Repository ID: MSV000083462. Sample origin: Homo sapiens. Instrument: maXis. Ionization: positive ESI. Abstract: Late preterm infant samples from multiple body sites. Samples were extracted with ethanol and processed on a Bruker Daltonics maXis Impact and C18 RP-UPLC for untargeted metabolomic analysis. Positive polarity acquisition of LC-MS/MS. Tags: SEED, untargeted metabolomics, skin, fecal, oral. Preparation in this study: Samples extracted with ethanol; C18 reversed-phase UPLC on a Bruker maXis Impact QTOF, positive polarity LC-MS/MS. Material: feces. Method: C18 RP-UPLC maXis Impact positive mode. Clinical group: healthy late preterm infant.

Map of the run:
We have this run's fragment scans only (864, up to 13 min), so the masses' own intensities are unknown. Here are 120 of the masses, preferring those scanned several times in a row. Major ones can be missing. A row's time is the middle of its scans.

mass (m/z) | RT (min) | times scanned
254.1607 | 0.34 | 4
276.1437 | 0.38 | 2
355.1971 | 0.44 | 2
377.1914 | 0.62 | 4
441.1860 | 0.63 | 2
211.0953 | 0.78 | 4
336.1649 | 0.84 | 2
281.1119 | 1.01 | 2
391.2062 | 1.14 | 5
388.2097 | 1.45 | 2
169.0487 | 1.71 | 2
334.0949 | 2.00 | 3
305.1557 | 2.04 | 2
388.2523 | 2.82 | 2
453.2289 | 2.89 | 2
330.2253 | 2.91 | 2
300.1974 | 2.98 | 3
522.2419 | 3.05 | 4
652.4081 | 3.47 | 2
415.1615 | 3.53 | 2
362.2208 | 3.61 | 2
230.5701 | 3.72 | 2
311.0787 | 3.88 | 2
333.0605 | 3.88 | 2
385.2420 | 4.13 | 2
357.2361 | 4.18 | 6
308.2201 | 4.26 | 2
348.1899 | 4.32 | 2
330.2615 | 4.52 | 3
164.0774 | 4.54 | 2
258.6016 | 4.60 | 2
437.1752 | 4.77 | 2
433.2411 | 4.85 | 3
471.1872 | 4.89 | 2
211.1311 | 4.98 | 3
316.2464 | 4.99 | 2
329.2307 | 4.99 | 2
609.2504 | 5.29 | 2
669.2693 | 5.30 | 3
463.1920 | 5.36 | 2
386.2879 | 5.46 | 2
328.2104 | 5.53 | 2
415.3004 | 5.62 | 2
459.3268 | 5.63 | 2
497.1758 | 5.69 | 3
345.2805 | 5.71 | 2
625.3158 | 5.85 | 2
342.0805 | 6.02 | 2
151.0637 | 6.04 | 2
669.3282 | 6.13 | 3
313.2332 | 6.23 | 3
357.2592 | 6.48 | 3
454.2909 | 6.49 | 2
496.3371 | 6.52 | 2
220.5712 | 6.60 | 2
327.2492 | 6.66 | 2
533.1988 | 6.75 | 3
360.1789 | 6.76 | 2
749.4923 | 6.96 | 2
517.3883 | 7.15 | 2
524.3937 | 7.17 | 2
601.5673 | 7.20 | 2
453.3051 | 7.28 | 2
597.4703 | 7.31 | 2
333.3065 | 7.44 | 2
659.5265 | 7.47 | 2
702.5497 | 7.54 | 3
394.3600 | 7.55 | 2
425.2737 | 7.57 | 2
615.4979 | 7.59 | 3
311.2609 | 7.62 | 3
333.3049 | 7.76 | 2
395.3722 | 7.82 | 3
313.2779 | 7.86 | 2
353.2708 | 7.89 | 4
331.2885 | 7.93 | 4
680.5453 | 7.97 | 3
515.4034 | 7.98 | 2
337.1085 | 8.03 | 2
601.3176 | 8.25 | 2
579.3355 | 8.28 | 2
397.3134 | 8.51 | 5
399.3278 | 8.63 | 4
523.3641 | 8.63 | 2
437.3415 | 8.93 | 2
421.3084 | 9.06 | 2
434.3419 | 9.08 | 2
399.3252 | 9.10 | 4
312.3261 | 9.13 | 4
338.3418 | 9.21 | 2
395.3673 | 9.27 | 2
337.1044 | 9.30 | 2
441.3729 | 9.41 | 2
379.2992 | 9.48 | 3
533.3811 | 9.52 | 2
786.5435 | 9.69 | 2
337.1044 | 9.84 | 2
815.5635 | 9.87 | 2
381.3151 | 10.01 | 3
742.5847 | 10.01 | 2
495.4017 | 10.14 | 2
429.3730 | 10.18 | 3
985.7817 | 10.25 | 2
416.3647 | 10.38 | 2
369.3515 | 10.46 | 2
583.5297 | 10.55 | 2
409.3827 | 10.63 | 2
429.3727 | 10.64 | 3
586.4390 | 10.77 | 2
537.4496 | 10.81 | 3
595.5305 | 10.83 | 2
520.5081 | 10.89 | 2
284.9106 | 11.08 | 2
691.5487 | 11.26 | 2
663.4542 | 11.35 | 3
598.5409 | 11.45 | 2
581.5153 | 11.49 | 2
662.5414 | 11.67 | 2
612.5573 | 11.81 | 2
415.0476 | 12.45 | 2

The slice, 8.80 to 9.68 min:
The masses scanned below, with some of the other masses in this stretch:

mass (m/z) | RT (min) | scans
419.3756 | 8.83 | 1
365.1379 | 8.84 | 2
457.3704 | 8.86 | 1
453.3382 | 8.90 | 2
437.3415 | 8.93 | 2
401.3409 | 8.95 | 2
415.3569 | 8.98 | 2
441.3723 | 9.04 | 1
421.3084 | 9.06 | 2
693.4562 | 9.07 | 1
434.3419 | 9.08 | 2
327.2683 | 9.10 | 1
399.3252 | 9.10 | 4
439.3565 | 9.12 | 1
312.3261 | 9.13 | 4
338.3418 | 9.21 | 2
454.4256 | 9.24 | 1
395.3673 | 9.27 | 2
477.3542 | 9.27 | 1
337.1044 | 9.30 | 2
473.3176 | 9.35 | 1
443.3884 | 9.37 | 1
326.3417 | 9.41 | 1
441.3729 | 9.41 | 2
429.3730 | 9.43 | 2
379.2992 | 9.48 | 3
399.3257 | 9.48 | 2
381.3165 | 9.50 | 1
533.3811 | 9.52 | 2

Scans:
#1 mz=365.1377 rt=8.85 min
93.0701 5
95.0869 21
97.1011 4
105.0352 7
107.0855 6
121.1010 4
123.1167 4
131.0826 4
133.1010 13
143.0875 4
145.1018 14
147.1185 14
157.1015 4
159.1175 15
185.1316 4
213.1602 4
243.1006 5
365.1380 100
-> Tentative composition C22H21O5+. Confidence 0.68.
Annotated peaks: 93.0701: C7H9+; 97.1011: C7H13+; 107.0855: C8H11+; 121.1010: C9H13+; 133.1010: C10H13+; 145.1018: C11H13+; 157.1015: C12H13+; 159.1175: C12H15+; 185.1316: C14H17+; 243.1006: C15H15O3+; 365.1380: precursor

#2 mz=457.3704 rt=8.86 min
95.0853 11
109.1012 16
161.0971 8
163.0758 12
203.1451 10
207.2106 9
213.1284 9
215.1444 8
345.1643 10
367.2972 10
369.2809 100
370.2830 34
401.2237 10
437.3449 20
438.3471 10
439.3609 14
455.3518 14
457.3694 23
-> Losses from the precursor: H2O to 439.3609. By mass alone: 109.1012 C8H13+. No formula scored well. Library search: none.

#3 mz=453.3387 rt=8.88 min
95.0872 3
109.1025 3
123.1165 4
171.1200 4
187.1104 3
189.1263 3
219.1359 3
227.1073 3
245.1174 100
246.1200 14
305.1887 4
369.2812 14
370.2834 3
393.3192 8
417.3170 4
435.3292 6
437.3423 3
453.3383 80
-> Formula candidates: C24H45N4O4+, score 0.25. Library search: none.

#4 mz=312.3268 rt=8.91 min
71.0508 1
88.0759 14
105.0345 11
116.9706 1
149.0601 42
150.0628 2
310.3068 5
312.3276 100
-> Ion formula C20H42NO+; adduct and structure open. A better scan would help confirm this.

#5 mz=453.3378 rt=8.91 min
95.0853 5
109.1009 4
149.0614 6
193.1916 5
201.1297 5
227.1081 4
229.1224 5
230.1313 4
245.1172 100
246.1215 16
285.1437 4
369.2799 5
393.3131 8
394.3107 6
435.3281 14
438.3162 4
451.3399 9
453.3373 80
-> Tentative composition C30H45O3+. This spectrum alone may not be enough to confirm it. Confidence 0.55.
Annotated peaks: 95.0853: C7H11+; 227.1081: C15H15O2+; 229.1224: C15H17O2+; 245.1172: C15H17O3+; 369.2799: C25H37O2+ (loss of C5H8O); 393.3131: C28H41O+ (loss of C2H4O2); 435.3281: C30H43O2+ (loss of H2O); 453.3373: precursor

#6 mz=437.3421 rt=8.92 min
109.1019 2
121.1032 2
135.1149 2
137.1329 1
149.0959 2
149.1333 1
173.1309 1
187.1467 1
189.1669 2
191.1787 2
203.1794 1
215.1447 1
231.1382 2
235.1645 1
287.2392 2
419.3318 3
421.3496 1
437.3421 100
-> Tentative composition C30H45O2+. Confidence 0.76.
Annotated peaks: 109.1019: C8H13+; 135.1149: C10H15+; 137.1329: C10H17+; 149.0959: C10H13O+; 149.1333: C11H17+; 173.1309: C13H17+; 187.1467: C14H19+; 191.1787: C14H23+; 203.1794: C15H23+; 231.1382: C15H19O2+; 419.3318: C30H43O+ (loss of H2O); 437.3421: precursor

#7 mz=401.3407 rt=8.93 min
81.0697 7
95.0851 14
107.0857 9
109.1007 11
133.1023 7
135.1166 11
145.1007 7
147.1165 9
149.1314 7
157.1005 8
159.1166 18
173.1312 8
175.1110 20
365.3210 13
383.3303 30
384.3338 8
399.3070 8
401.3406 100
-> C27H44O2, [M+H]+: 7-Oxocholesterol or an isomer (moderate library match). CC(C)CCCC(C)C1CCC2C3C(=O)C=C4CC(O)CCC4(C)C3CCC12C Could also be Calcidiol (C=C1CCC(O)CC1=CC=C1CCCC2(C)C1CCC2C(C)CCCC(C)(C)O).
Annotated peaks: 81.0697: C6H9+; 95.0851: C7H11+; 107.0857: C8H11+; 109.1007: C8H13+; 133.1023: C10H13+; 135.1166: C10H15+; 145.1007: C11H13+; 147.1165: C11H15+; 149.1314: C11H17+; 157.1005: C12H13+; 159.1166: C12H15+; 173.1312: C13H17+; 175.1110: C12H15O+; 365.3210: C27H41+ (loss of 2 H2O); 383.3303: C27H43O+ (loss of H2O); 401.3406: precursor

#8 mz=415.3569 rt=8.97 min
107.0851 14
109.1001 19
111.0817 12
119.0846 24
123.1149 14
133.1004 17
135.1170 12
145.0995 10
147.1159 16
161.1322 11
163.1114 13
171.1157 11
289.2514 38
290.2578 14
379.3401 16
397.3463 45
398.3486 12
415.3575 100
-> C28H47O2+; most likely C28H46O2 as [M+H]+. No structure assigned. Confidence 0.74. Class: Steroids and steroid derivatives.
Candidates for C28H46O2 [M+H]+, with the chance of each: CC(C)CCCC(C)C1CC(=O)C2(C)C3=CCC4CC(O)CCC4(C)C3CCC12C: 10%; CC(C)CCCC(C)C1CC(=O)C2=C3C(C)CC4CC(O)CCC4(C)C3CCC21C: 7%; CC(C)C(C)CCC(C)C1CC(=O)C2=C3CCC4CC(O)CCC4(C)C3CCC21C (in silico): 3%; none of these: 80%
Annotated peaks: 107.0851: C8H11+; 109.1001: C8H13+; 111.0817: C7H11O+; 119.0846: C9H11+; 123.1149: C9H15+; 133.1004: C10H13+; 135.1170: C10H15+; 145.0995: C11H13+; 147.1159: C11H15+; 161.1322: C12H17+; 163.1114: C11H15O+; 171.1157: C13H15+; 289.2514: C20H33O+; 397.3463: C28H45O+ (loss of H2O); 415.3575: precursor

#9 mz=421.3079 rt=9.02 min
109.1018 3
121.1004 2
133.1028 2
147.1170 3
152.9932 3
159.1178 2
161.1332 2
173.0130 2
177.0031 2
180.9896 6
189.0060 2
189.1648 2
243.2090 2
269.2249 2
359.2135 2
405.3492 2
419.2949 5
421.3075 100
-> Ion formula C27H42NaO2+; adduct and structure open. Another ion of the same compound would help confirm this. Confidence 0.97.
Annotated peaks: 109.1018: C8H13+; 121.1004: C9H13+; 147.1170: C11H15+; 159.1178: C12H15+; 161.1332: C12H17+; 189.1648: C14H21+; 421.3075: precursor

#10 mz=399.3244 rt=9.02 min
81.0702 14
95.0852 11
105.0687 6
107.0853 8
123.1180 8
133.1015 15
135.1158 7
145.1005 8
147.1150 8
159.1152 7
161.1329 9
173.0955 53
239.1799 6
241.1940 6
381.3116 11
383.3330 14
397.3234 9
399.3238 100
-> Ion formula C27H43O2+; adduct and structure open. Confidence 0.99. Class: Steroids and steroid derivatives.
Annotated peaks: 81.0702: C6H9+; 95.0852: C7H11+; 105.0687: C8H9+; 107.0853: C8H11+; 123.1180: C9H15+; 133.1015: C10H13+; 135.1158: C10H15+; 145.1005: C11H13+; 147.1150: C11H15+; 159.1152: C12H15+; 161.1329: C12H17+; 173.0955: C12H13O+; 239.1799: C18H23+; 241.1940: C18H25+; 381.3116: C27H41O+ (loss of H2O); 399.3238: precursor

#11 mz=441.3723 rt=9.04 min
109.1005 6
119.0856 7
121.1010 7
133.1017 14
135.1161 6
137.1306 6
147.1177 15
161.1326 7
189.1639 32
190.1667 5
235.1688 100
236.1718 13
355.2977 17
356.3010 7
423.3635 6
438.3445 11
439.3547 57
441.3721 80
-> Tentative composition C30H49O2+. Confidence 0.84.
Annotated peaks: 109.1005: C8H13+; 119.0856: C9H11+; 121.1010: C9H13+; 133.1017: C10H13+; 135.1161: C10H15+; 137.1306: C10H17+; 147.1177: C11H15+; 161.1326: C12H17+; 189.1639: C14H21+; 235.1688: C15H23O2+; 355.2977: C25H39O+ (loss of C5H10O); 423.3635: C30H47O+ (loss of H2O); 441.3721: precursor

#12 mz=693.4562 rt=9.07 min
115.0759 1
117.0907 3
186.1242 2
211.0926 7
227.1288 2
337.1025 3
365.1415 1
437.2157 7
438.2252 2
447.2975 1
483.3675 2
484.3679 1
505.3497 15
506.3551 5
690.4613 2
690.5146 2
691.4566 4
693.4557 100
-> Tentative composition C37H66NaO10+.
Annotated peaks: 115.0759: C6H11O2+; 117.0907: C6H13O2+; 211.0926: C9H16NaO4+; 227.1288: C12H19O4+; 437.2157: C21H34NaO8+; 447.2975: C23H43O8+; 693.4557: precursor

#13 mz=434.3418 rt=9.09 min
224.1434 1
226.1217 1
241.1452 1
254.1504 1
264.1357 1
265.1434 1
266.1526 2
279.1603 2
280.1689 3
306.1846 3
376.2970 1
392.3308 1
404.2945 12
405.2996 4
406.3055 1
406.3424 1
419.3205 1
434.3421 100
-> Losses from the precursor: C2H2O to 392.3308. Formula candidates: C30H44NO+, score 0.73. The first would be C30H43NO as [M+H]+. Under C30H44NO+: fragment formulas: 406.3424 C29H44N+, 404.2945 C28H38NO+, 392.3308 C28H42N+, 376.2970 C27H38N+, 306.1846 C21H24NO+, 280.1689 C19H22NO+, 266.1526 C18H20NO+, 264.1357 C18H18NO+, 254.1504 C17H20NO+, 226.1217 C15H16NO+, 224.1434 C16H18N+. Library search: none.

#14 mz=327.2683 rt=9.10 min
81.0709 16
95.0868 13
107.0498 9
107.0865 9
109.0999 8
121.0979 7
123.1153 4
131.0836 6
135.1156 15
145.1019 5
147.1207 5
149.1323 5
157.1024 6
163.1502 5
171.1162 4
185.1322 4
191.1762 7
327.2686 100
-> Formula candidates: C23H35O+, score 0.90. Under C23H35O+: fragments: 185.1322 C14H17+, 171.1162 C13H15+, 149.1323 C11H17+, 145.1019 C11H13+, 135.1156 C10H15+, 131.0836 C10H11+, 123.1153 C9H15+, 109.0999 C8H13+, 107.0865 C8H11+, 107.0498 C7H7O+, 95.0868 C7H11+, 81.0709 C6H9+. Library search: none.

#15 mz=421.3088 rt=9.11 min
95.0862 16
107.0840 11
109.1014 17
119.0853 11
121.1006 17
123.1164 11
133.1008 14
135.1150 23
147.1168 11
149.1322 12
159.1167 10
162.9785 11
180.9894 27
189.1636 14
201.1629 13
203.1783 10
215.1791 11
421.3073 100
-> By mass alone: 149.1322 C11H17+, 109.1014 C8H13+, 95.0862 C7H11+. No formula scored well. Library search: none.

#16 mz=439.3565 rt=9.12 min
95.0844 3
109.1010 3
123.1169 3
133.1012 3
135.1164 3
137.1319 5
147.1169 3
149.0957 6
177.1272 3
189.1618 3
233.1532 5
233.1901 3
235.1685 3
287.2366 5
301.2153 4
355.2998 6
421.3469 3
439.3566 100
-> C30H47O2+; most likely C30H46O2 as [M+H]+. No structure assigned. Confidence 0.92. Class: Prenol lipids.
Candidates for C30H46O2 [M+H]+, with the chance of each: Olean-12-ene-3,11-dione, CC1(C)CCC2(C)CCC3(C)C(=CC(=O)C4C5(C)CCC(=O)C(C)(C)C5CCC43C)C2C1: 10%; CC1CCC2(C)CCC3(C)C(=CC(=O)C4C5(C)CCC(=O)C(C)(C)C5CCC43C)C2C1C: 8%; none of these: 82%
Annotated peaks: 95.0844: C7H11+; 109.1010: C8H13+; 123.1169: C9H15+; 133.1012: C10H13+; 135.1164: C10H15+; 137.1319: C10H17+; 147.1169: C11H15+; 149.0957: C10H13O+; 177.1272: C12H17O+; 189.1618: C14H21+; 233.1532: C15H21O2+; 233.1901: C16H25O+; 235.1685: C15H23O2+; 287.2366: C20H31O+; 301.2153: C20H29O2+; 355.2998: C25H39O+ (loss of C5H8O); 421.3469: C30H45O+ (loss of H2O); 439.3566: precursor

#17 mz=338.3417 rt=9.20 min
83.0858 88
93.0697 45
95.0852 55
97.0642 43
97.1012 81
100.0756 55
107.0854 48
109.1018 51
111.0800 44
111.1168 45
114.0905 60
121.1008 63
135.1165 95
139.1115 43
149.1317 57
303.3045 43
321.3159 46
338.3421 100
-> Ion formula C22H44NO+; adduct and structure open. Confidence 1.00. Class: Fatty Acyls.
Annotated peaks: 83.0858: C6H11+; 93.0697: C7H9+; 95.0852: C7H11+; 97.0642: C6H9O+; 97.1012: C7H13+; 100.0756: C5H10NO+; 107.0854: C8H11+; 109.1018: C8H13+; 111.0800: C7H11O+; 111.1168: C8H15+; 114.0905: C6H12NO+; 121.1008: C9H13+; 135.1165: C10H15+; 139.1115: C9H15O+; 149.1317: C11H17+; 303.3045: C22H39+ (loss of H2O + NH3); 321.3159: C22H41O+ (loss of NH3); 338.3421: precursor

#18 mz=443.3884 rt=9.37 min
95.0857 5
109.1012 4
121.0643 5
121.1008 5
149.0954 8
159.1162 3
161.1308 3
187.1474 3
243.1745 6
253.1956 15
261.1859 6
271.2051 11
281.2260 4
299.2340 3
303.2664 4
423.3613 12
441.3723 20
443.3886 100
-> Tentative composition C30H51O2+. A better scan would help confirm this. Confidence 0.86.
Annotated peaks: 95.0857: C7H11+; 109.1012: C8H13+; 121.0643: C8H9O+; 121.1008: C9H13+; 149.0954: C10H13O+; 159.1162: C12H15+; 161.1308: C12H17+; 187.1474: C14H19+; 243.1745: C17H23O+; 261.1859: C17H25O2+; 271.2051: C19H27O+; 299.2340: C21H31O+; 303.2664: C21H35O+; 443.3886: precursor

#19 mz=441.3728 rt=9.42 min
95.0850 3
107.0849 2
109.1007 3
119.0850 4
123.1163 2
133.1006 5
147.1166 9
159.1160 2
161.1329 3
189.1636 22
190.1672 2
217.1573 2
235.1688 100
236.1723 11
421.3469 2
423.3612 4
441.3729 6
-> C30H49O2+; most likely C30H48O2 as [M+H]+. No structure assigned. Confidence 0.94.
Candidates for C30H48O2 [M+H]+, with the chance of each: Olean-12-en-28-oic acid, CC1(C)CCC2(C(=O)O)CCC3(C)C(=CCC4C5(C)CCCC(C)(C)C5CCC43C)C2C1: 9%; 11-oxo-beta-amyrin, CC1(C)CCC2(C)CCC3(C)C(=CC(=O)C4C5(C)CCC(O)C(C)(C)C5CCC43C)C2C1: 5%; none of these: 86%
Annotated peaks: 119.0850: C9H11+; 133.1006: C10H13+; 147.1166: C11H15+; 189.1636: C14H21+; 235.1688: C15H23O2+; 441.3729: precursor

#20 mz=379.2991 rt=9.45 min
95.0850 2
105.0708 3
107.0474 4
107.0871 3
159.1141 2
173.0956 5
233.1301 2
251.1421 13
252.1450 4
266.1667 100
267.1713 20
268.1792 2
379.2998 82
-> Tentative composition C27H39O+. A better scan would help confirm this. Confidence 0.80.
Annotated peaks: 107.0474: C7H7O+; 173.0956: C12H13O+; 251.1421: C18H19O+; 379.2998: precursor

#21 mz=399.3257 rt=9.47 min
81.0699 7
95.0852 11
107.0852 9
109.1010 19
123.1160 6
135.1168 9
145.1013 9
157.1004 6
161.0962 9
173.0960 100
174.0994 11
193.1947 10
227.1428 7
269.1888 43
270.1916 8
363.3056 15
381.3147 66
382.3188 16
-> Ion formula C27H43O2+; adduct and structure open. Confidence 0.98. Class: Steroids and steroid derivatives. A better scan would help confirm this.
Candidates for C27H42O2 [M+H]+, with the chance of each: CC(C)CCCC(C)C1CCC2C3=C(CCC21C)C1(C)CCC(O)CC1=CC3=O: 10%; CC(C)CCCC(C)C1CCC2C3C=CC4=CC(=O)C(O)CC4(C)C3CCC12C: 3%; none of these: 87%
Annotated peaks: 81.0699: C6H9+; 95.0852: C7H11+; 107.0852: C8H11+; 109.1010: C8H13+; 123.1160: C9H15+; 135.1168: C10H15+; 145.1013: C11H13+; 157.1004: C12H13+; 161.0962: C11H13O+; 173.0960: C12H13O+; 193.1947: C14H25+; 227.1428: C16H19O+; 269.1888: C19H25O+; 363.3056: C27H39+ (loss of 2 H2O); 381.3147: C27H41O+ (loss of H2O)

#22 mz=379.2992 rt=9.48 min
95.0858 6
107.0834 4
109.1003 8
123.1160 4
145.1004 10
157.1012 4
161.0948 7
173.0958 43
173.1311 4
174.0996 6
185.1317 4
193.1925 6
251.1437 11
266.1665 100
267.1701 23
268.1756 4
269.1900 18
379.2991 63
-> Tentative composition C27H39O+. A better scan would help confirm this. Confidence 0.86.
Annotated peaks: 95.0858: C7H11+; 107.0834: C8H11+; 109.1003: C8H13+; 123.1160: C9H15+; 145.1004: C11H13+; 157.1012: C12H13+; 161.0948: C11H13O+; 173.0958: C12H13O+; 185.1317: C14H17+; 193.1925: C14H25+; 251.1437: C18H19O+; 269.1900: C19H25O+; 379.2991: precursor

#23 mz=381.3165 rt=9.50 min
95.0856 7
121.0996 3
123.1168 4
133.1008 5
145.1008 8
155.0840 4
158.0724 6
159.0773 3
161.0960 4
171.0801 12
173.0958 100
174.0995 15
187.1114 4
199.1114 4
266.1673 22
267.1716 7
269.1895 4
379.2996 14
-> Tentative composition C27H41O+. Another ion of the same compound would help confirm this. Confidence 0.61.
Annotated peaks: 95.0856: C7H11+; 133.1008: C10H13+; 145.1008: C11H13+; 171.0801: C12H11O+; 173.0958: C12H13O+; 199.1114: C14H15O+; 269.1895: C19H25O+

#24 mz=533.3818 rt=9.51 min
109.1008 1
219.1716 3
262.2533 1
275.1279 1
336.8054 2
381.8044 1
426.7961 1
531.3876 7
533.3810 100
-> Tentative composition C30H54NaO6+. Another ion of the same compound would help confirm this.

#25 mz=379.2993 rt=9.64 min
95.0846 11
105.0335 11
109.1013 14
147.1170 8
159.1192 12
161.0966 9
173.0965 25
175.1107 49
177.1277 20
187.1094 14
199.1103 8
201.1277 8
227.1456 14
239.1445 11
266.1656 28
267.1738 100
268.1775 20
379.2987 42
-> Tentative composition C27H39O+. A better scan would help confirm this. Confidence 0.78.
Annotated peaks: 95.0846: C7H11+; 105.0335: C7H5O+; 109.1013: C8H13+; 147.1170: C11H15+; 161.0966: C11H13O+; 173.0965: C12H13O+; 175.1107: C12H15O+; 177.1277: C12H17O+; 187.1094: C13H15O+; 199.1103: C14H15O+; 201.1277: C14H17O+; 239.1445: C17H19O+; 267.1738: C19H23O+; 379.2987: precursor

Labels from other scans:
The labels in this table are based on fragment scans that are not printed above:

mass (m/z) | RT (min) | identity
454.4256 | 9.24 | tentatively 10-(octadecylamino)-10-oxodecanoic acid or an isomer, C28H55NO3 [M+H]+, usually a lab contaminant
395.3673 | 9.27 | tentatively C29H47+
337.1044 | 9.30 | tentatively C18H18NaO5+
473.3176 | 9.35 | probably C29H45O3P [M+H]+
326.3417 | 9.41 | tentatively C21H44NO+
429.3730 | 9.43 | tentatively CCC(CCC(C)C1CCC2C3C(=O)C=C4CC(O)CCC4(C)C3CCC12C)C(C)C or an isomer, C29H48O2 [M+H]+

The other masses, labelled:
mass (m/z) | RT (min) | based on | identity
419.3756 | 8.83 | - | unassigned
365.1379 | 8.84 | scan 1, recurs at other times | tentatively C22H21O5+ (perhaps background, or a peak's tail)
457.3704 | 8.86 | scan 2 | unassigned
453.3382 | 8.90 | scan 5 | tentatively C30H45O3+
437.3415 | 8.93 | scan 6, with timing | tentatively C30H45O2+, though it may just be [M+Na]+ of the molecule that gives 415.3569 (C28H46O2)
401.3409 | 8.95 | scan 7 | tentatively 7-Oxocholesterol or an isomer, C27H44O2 [M+H]+
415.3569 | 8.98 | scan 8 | probably C28H46O2 [M+H]+
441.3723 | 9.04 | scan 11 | tentatively C30H49O2+
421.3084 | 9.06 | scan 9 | probably C27H42NaO2+
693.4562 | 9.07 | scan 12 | tentatively C37H66NaO10+
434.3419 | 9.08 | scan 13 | unassigned
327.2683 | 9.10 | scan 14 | unassigned
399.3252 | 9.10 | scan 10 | C27H43O2+
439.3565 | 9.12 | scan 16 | probably C30H46O2 [M+H]+
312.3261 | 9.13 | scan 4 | probably C20H42NO+
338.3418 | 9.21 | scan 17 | C22H44NO+
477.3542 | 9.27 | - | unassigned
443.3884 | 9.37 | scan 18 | tentatively C30H51O2+
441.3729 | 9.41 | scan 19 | probably C30H48O2 [M+H]+
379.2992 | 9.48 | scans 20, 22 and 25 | tentatively C27H39O+
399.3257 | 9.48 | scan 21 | probably C27H43O2+
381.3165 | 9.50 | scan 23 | tentatively C27H41O+
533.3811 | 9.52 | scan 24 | tentatively C30H54NaO6+